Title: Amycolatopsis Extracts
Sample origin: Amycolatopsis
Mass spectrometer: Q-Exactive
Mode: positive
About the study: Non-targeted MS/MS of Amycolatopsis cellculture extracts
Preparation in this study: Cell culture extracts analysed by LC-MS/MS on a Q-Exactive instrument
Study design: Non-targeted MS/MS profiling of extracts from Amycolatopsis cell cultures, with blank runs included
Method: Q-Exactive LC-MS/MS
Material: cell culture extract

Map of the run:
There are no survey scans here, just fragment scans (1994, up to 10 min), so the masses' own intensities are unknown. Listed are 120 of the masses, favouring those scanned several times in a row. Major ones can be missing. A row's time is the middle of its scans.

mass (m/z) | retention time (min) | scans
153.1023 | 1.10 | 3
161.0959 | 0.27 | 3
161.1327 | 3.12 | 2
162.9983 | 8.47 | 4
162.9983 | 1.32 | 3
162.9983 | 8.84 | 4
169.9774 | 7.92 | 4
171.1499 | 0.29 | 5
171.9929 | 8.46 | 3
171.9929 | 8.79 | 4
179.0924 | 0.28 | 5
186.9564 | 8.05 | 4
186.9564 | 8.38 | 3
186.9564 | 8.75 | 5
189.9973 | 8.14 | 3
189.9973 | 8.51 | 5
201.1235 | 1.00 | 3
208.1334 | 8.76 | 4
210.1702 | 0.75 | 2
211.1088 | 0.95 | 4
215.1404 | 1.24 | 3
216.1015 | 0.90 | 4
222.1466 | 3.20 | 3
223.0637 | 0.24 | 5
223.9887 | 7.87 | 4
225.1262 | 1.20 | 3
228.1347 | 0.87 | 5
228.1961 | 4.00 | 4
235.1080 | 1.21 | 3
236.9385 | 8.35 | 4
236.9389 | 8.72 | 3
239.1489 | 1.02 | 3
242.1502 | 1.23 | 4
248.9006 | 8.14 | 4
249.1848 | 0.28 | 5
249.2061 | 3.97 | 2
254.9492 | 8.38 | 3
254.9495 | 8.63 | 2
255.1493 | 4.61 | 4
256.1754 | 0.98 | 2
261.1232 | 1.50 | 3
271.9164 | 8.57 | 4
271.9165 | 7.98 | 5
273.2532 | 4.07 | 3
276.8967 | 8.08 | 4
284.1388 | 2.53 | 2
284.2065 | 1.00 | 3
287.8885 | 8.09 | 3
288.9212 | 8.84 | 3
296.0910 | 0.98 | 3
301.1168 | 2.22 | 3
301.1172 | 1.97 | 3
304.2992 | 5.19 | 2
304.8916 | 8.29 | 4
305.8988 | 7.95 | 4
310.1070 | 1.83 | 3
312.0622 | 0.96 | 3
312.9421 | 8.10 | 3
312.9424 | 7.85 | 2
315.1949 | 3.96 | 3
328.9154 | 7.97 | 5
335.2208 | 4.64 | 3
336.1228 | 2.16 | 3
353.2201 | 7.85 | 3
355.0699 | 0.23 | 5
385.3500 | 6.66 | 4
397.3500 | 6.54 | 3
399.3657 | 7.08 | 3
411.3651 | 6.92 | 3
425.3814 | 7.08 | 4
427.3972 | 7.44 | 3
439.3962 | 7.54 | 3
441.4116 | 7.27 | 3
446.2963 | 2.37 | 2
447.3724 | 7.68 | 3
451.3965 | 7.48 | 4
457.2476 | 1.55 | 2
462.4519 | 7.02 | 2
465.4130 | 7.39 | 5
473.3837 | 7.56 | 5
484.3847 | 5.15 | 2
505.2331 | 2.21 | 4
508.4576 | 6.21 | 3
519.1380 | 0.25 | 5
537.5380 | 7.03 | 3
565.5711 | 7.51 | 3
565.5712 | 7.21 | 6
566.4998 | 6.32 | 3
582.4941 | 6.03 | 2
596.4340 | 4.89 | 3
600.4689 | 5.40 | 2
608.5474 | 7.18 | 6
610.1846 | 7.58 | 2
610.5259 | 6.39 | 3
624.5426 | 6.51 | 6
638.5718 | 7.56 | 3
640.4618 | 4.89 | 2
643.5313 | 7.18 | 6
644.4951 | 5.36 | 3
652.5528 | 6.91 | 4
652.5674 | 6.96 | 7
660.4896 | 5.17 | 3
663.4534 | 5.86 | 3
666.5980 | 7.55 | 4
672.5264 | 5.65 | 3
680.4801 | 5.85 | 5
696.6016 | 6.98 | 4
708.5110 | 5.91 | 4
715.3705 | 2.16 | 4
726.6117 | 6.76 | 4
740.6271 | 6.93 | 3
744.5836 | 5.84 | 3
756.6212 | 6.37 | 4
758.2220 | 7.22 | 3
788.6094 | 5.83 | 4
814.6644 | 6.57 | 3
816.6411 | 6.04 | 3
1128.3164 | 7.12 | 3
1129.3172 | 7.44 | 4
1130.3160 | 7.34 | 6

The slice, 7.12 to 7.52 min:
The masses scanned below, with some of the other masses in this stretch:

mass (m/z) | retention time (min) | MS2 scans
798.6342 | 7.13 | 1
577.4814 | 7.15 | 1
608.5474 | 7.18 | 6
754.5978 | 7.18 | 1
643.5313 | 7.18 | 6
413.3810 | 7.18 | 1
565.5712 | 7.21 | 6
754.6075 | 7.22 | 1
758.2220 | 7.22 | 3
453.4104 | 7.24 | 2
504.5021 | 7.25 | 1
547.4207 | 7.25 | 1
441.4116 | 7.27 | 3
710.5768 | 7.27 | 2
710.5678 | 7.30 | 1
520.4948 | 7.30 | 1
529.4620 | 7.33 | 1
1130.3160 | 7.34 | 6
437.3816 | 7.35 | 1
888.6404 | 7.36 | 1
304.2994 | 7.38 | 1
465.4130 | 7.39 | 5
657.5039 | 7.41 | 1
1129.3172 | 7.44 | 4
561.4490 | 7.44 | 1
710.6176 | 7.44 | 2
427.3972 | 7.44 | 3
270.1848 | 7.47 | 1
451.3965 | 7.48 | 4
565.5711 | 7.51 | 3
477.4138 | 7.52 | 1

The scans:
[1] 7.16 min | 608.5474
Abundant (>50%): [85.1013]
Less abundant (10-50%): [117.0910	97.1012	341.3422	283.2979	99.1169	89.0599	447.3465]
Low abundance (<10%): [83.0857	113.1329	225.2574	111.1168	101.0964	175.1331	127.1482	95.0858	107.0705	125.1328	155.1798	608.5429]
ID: C34H74NO7+; most likely C34H70O7 as [M+NH4]+. No structure assigned.
Peak assignments:
- 608.5429: C34H74NO7+ precursor
- 225.2574: C16H33+
- 175.1331: C9H19O3+
- 155.1798: C11H23+
- 127.1482: C9H19+
- 125.1328: C9H17+
- 117.0910: C6H13O2+
- 113.1329: C8H17+
- 111.1168: C8H15+
- 107.0705: C4H11O3+
- 101.0964: C6H13O+
- 99.1169: C7H15+
- 97.1012: C7H13+
- 95.0858: C7H11+
- 85.1013: C6H13+
- 83.0857: C6H11+
Possible structures for C34H70O7 [M+NH4]+ (probability):
- CCCCCCCCCCCCCCCCOCC(C)OCC(C)OCC(C)OCC(C)OCC(C)OCC(C)O (in silico), p=0.21
- not listed, p=0.79

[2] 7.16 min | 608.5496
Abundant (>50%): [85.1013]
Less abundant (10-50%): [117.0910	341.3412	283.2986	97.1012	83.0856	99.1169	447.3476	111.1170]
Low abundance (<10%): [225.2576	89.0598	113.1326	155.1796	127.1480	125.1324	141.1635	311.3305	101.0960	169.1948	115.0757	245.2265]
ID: C34H74NO7+; most likely C34H70O7 as [M+NH4]+. No structure assigned.
Peak assignments:
- 311.3305: C21H43O+
- 283.2986: C19H39O+
- 225.2576: C16H33+
- 169.1948: C12H25+
- 155.1796: C11H23+
- 141.1635: C10H21+
- 127.1480: C9H19+
- 125.1324: C9H17+
- 117.0910: C6H13O2+
- 115.0757: C6H11O2+
- 113.1326: C8H17+
- 111.1170: C8H15+
- 101.0960: C6H13O+
- 99.1169: C7H15+
- 97.1012: C7H13+
- 85.1013: C6H13+
- 83.0856: C6H11+
Possible structures for C34H70O7 [M+NH4]+ (probability):
- CCCCCCCCCCCCCCCCOCC(C)OCC(C)OCC(C)OCC(C)OCC(C)OCC(C)O (in silico), p=0.21
- not listed, p=0.79

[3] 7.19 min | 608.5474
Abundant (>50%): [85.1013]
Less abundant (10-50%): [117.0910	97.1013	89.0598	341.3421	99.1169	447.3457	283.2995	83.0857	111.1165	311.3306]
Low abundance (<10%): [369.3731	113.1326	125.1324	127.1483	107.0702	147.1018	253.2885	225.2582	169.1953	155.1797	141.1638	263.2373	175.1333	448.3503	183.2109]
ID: C34H74NO7+; most likely C34H70O7 as [M+NH4]+. No structure assigned. Class: Organooxygen compounds.
Peak assignments:
- 311.3306: C21H43O+
- 283.2995: C19H39O+
- 253.2885: C18H37+
- 225.2582: C16H33+
- 169.1953: C12H25+
- 155.1797: C11H23+
- 147.1018: C7H15O3+
- 127.1483: C9H19+
- 125.1324: C9H17+
- 117.0910: C6H13O2+
- 113.1326: C8H17+
- 111.1165: C8H15+
- 107.0702: C4H11O3+
- 99.1169: C7H15+
- 97.1013: C7H13+
- 85.1013: C6H13+
- 83.0857: C6H11+
Possible structures for C34H70O7 [M+NH4]+ (probability):
- CCCCCCCCCCCCCCCCOCC(C)OCC(C)OCC(C)OCC(C)OCC(C)OCC(C)O (in silico), p=0.21
- not listed, p=0.79

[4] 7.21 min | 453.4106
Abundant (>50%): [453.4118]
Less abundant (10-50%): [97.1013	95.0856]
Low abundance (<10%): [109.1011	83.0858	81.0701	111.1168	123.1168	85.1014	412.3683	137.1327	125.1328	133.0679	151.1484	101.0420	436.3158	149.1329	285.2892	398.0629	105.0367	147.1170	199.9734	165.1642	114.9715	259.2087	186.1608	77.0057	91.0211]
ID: Tentative formulas, best first: C32H53O+ 0.64. If C32H53O+: peaks explained: 165.1642 C12H21+, 151.1484 C11H19+, 149.1329 C11H17+, 147.1170 C11H15+, 137.1327 C10H17+, 125.1328 C9H17+, 123.1168 C9H15+, 111.1168 C8H15+, 109.1011 C8H13+, 97.1013 C7H13+, 95.0856 C7H11+, 85.1014 C6H13+, 83.0858 C6H11+, 81.0701 C6H9+. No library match.

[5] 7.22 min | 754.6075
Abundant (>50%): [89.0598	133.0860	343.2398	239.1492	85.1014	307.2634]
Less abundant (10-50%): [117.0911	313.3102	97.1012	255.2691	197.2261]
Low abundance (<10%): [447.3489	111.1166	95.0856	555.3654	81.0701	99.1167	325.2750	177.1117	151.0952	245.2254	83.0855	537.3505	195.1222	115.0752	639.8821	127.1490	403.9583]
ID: Small ions: 111.1166 C8H15+, 99.1167 C7H15+, 97.1012 C7H13+, 95.0856 C7H11+, 89.0598 C4H9O2+, 85.1014 C6H13+, 83.0855 C6H11+, 81.0701 C6H9+. Commonly read as 89.0598 (polyethylene glycol unit), though other structures fit. Formula: undetermined. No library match.

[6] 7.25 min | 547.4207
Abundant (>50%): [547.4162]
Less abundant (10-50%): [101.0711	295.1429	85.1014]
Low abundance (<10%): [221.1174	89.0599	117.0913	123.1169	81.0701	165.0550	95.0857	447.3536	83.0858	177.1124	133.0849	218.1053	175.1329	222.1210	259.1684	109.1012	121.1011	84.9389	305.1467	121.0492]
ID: Small ions: 123.1169 C9H15+, 121.1011 C9H13+, 117.0913 C6H13O2+, 109.1012 C8H13+, 101.0711 C4H9N2O+, 95.0857 C7H11+, 89.0599 C4H9O2+, 85.1014 C6H13+, 83.0858 C6H11+, 81.0701 C6H9+. Commonly read as 89.0599 (polyethylene glycol unit), though other structures fit. Formula: undetermined. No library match.

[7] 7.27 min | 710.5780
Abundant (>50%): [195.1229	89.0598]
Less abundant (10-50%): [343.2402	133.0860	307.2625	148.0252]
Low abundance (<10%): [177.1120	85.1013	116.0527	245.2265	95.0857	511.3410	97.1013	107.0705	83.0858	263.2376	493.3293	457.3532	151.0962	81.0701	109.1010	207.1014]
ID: Small ions: 107.0705 C4H11O3+, 97.1013 C7H13+, 95.0857 C7H11+, 89.0598 C4H9O2+, 85.1013 C6H13+, 83.0858 C6H11+. Commonly read as 89.0598 (polyethylene glycol unit), though other structures fit. Formula: undetermined. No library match.

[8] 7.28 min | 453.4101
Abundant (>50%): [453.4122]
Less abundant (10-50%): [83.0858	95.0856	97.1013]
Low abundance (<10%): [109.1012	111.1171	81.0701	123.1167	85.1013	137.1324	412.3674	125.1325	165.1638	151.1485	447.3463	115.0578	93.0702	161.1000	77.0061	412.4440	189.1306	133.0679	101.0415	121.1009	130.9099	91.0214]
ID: Tentative formulas, best first: C32H53O+ 0.61. If C32H53O+: peaks explained: 165.1638 C12H21+, 151.1485 C11H19+, 137.1324 C10H17+, 125.1325 C9H17+, 123.1167 C9H15+, 121.1009 C9H13+, 111.1171 C8H15+, 109.1012 C8H13+, 97.1013 C7H13+, 95.0856 C7H11+, 93.0702 C7H9+, 85.1013 C6H13+, 83.0858 C6H11+, 81.0701 C6H9+. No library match.

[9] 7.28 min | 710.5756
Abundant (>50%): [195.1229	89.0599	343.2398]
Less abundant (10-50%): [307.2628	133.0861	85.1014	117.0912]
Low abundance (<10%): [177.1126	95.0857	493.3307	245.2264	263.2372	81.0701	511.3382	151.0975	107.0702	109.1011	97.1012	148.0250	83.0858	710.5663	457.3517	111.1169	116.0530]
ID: Small ions: 117.0912 C6H13O2+, 95.0857 C7H11+, 89.0599 C4H9O2+, 85.1014 C6H13+, 81.0701 C6H9+. Commonly read as 89.0599 (polyethylene glycol unit), though other structures fit. Formula: undetermined. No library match.

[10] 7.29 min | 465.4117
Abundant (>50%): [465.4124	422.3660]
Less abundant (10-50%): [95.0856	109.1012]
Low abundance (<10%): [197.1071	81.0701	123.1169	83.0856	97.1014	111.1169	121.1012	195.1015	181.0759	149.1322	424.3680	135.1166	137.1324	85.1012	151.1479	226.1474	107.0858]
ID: Small ions: 149.1322 C11H17+, 137.1324 C10H17+, 135.1166 C10H15+, 123.1169 C9H15+, 121.1012 C9H13+, 111.1169 C8H15+, 109.1012 C8H13+, 97.1014 C7H13+, 95.0856 C7H11+, 85.1012 C6H13+, 83.0856 C6H11+, 81.0701 C6H9+. Formula: undetermined. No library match.

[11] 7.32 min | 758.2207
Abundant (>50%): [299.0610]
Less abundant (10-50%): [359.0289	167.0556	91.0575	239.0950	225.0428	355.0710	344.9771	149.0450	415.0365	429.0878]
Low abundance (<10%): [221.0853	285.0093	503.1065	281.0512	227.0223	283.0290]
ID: Reads as siloxane background ion.

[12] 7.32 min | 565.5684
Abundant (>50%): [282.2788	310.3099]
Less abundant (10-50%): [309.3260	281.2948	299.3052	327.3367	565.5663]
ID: Likely N-[2-(hexadecanoylamino)ethyl]octadecanamide, CCCCCCCCCCCCCCCCCC(=O)NCCNC(=O)CCCCCCCCCCCCCCC or a close isomer (C36H72N2O2, [M+H]+).
Peak assignments:
- 565.5663: C36H73N2O2+ precursor
- 327.3367: C20H43N2O+
- 310.3099: C20H40NO+
- 309.3260: C20H41N2+
- 299.3052: C18H39N2O+
- 282.2788: C18H36NO+
- 281.2948: C18H37N2+

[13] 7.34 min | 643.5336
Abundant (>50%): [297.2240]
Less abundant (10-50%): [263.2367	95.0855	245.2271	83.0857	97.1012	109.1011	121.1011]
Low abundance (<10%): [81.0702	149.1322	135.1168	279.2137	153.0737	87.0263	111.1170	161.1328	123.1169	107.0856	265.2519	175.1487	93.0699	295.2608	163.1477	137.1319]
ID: Small ions: 161.1328 C12H17+, 149.1322 C11H17+, 135.1168 C10H15+, 121.1011 C9H13+, 111.1170 C8H15+, 109.1011 C8H13+, 97.1012 C7H13+, 95.0855 C7H11+, 83.0857 C6H11+, 81.0702 C6H9+. Tentative formulas, best first: C38H75O5S+ 0.10. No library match.

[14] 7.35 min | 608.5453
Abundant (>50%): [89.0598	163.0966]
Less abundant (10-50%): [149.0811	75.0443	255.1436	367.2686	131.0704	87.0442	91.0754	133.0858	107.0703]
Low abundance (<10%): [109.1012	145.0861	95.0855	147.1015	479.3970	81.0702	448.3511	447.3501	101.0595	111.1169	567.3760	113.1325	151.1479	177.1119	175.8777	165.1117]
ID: C34H74NO7+; most likely C34H70O7 as [M+NH4]+. No structure assigned.
Peak assignments:
- 479.3970: C26H55O7+
- 367.2686: C18H39O7+
- 255.1436: C10H23O7+
- 163.0966: C7H15O4+
- 151.1479: C11H19+
- 149.0811: C6H13O4+
- 147.1015: C7H15O3+
- 145.0861: C7H13O3+
- 131.0704: C6H11O3+
- 113.1325: C8H17+
- 111.1169: C8H15+
- 109.1012: C8H13+
- 107.0703: C4H11O3+
- 101.0595: C5H9O2+
- 95.0855: C7H11+
- 91.0754: C4H11O2+
- 87.0442: C4H7O2+
- 81.0702: C6H9+
- 75.0443: C3H7O2+

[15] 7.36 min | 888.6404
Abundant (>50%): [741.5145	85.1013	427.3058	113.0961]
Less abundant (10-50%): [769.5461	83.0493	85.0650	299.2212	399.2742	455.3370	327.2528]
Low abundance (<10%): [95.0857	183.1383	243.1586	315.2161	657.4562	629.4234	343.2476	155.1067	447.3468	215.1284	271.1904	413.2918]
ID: C48H90NO13+; most likely C48H86O13 as [M+NH4]+. No structure assigned.
Peak assignments:
- 769.5461: C43H77O11+
- 741.5145: C41H73O11+
- 657.4562: C36H65O10+
- 629.4234: C34H61O10+
- 455.3370: C26H47O6+
- 427.3058: C24H43O6+
- 399.2742: C22H39O6+
- 343.2476: C19H35O5+
- 327.2528: C19H35O4+
- 315.2161: C17H31O5+
- 299.2212: C17H31O4+
- 243.1586: C13H23O4+
- 183.1383: C11H19O2+
- 113.0961: C7H13O+
- 95.0857: C7H11+
- 85.1013: C6H13+
- 85.0650: C5H9O+
- 83.0493: C5H7O+

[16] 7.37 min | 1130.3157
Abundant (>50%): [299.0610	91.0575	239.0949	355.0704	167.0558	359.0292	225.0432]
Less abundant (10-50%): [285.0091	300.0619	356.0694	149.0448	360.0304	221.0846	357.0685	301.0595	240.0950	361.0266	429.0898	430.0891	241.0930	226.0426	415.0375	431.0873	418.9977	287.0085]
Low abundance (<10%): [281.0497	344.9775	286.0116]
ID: Reads as siloxane background ion.

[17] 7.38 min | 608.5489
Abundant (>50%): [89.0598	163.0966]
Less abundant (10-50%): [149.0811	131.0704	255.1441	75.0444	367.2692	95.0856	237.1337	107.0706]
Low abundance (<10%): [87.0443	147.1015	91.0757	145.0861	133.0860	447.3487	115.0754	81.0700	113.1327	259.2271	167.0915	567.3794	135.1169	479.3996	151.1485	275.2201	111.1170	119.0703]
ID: C34H74NO7+; most likely C34H70O7 as [M+NH4]+. No structure assigned.
Peak assignments:
- 367.2692: C18H39O7+
- 259.2271: C15H31O3+
- 255.1441: C10H23O7+
- 237.1337: C10H21O6+
- 167.0915: C6H15O5+
- 163.0966: C7H15O4+
- 151.1485: C11H19+
- 149.0811: C6H13O4+
- 147.1015: C7H15O3+
- 145.0861: C7H13O3+
- 135.1169: C10H15+
- 131.0704: C6H11O3+
- 119.0703: C5H11O3+
- 115.0754: C6H11O2+
- 113.1327: C8H17+
- 111.1170: C8H15+
- 107.0706: C4H11O3+
- 95.0856: C7H11+
- 91.0757: C4H11O2+
- 87.0443: C4H7O2+
- 81.0700: C6H9+
- 75.0444: C3H7O2+

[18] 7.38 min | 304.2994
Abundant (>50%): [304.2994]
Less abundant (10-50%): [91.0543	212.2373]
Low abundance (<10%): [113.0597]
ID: [M]+ of C21H38N: Benzododecinium, CCCCCCCCCCCC[N+](C)(C)Cc1ccccc1, or an isomer much like it.
Peak assignments:
- 304.2994: C21H38N+ precursor
- 212.2373: C14H30N+ (C7H8 lost)
- 91.0543: C7H7+

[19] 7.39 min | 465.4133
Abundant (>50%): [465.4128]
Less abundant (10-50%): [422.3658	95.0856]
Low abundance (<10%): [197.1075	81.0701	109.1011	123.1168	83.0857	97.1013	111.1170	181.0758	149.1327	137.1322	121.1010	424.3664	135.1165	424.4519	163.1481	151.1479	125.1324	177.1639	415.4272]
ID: Small ions: 163.1481 C12H19+, 149.1327 C11H17+, 137.1322 C10H17+, 135.1165 C10H15+, 123.1168 C9H15+, 121.1010 C9H13+, 111.1170 C8H15+, 109.1011 C8H13+, 97.1013 C7H13+, 95.0856 C7H11+, 83.0857 C6H11+, 81.0701 C6H9+. Formula: undetermined. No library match.

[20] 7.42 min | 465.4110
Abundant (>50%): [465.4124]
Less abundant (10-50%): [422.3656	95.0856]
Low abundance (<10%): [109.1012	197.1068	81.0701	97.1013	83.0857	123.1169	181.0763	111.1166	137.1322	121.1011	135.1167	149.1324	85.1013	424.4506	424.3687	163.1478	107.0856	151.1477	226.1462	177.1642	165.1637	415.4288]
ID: Small ions: 163.1478 C12H19+, 151.1477 C11H19+, 149.1324 C11H17+, 137.1322 C10H17+, 135.1167 C10H15+, 123.1169 C9H15+, 121.1011 C9H13+, 111.1166 C8H15+, 109.1012 C8H13+, 107.0856 C8H11+, 97.1013 C7H13+, 95.0856 C7H11+, 85.1013 C6H13+, 83.0857 C6H11+, 81.0701 C6H9+. Formula: undetermined. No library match.

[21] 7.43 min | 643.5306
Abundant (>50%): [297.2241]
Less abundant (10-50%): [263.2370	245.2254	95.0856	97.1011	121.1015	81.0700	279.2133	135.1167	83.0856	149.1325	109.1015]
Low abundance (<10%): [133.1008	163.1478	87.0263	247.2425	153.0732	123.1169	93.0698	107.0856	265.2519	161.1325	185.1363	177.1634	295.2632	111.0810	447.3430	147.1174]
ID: Tentative composition C39H72NaO5+. This ion alone may not settle the call.
Peak assignments:
- 295.2632: C19H35O2+
- 263.2370: C18H31O+
- 247.2425: C18H31+
- 177.1634: C13H21+
- 163.1478: C12H19+
- 161.1325: C12H17+
- 149.1325: C11H17+
- 135.1167: C10H15+
- 133.1008: C10H13+
- 123.1169: C9H15+
- 121.1015: C9H13+
- 109.1015: C8H13+
- 107.0856: C8H11+
- 97.1011: C7H13+
- 95.0856: C7H11+
- 93.0698: C7H9+
- 83.0856: C6H11+
- 81.0700: C6H9+

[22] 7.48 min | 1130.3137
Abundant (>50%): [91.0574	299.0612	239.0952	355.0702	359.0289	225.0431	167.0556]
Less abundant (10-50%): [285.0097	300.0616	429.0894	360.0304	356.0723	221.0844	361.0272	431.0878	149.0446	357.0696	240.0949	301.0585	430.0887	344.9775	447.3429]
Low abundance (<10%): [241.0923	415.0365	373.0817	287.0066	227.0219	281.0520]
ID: Reads as siloxane background ion.

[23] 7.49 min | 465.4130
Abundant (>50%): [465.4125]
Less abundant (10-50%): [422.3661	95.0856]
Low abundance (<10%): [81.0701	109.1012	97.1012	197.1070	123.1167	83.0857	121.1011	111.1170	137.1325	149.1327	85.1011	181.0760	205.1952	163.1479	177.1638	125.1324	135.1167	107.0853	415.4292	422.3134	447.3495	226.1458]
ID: Small ions: 163.1479 C12H19+, 149.1327 C11H17+, 137.1325 C10H17+, 123.1167 C9H15+, 121.1011 C9H13+, 111.1170 C8H15+, 109.1012 C8H13+, 97.1012 C7H13+, 95.0856 C7H11+, 85.1011 C6H13+, 83.0857 C6H11+, 81.0701 C6H9+. Formula: undetermined. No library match.

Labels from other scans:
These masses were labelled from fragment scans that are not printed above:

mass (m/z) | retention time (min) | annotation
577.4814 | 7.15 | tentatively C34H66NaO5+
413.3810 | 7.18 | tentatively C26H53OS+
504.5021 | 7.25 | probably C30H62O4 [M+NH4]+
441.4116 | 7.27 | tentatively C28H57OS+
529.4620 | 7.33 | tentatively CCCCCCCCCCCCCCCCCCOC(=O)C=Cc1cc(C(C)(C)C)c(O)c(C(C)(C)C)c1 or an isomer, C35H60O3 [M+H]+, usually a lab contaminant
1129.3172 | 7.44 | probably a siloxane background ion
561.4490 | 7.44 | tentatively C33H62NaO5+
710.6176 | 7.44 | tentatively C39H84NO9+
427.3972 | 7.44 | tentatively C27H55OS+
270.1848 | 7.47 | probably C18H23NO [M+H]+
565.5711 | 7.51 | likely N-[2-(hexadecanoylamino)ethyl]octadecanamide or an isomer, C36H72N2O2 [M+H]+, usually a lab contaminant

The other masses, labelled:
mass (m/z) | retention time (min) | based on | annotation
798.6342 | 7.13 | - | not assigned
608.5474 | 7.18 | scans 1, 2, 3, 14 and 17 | probably C34H70O7 [M+NH4]+
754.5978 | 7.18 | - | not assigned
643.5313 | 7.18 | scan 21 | tentatively C39H72NaO5+
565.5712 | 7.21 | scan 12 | likely N-[2-(hexadecanoylamino)ethyl]octadecanamide or an isomer, C36H72N2O2 [M+H]+, usually a lab contaminant
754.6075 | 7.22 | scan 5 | not assigned
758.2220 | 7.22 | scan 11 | probably a siloxane background ion
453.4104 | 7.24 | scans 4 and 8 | not assigned
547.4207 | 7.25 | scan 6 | not assigned
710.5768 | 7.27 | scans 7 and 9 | not assigned
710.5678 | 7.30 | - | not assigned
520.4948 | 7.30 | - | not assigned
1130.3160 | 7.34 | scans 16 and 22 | probably a siloxane background ion
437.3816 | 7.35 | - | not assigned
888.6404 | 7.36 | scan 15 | probably C48H86O13 [M+NH4]+
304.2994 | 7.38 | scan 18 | Benzododecinium or an isomer, C21H38N [M]+, usually a lab contaminant
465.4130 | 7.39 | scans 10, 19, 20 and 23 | not assigned
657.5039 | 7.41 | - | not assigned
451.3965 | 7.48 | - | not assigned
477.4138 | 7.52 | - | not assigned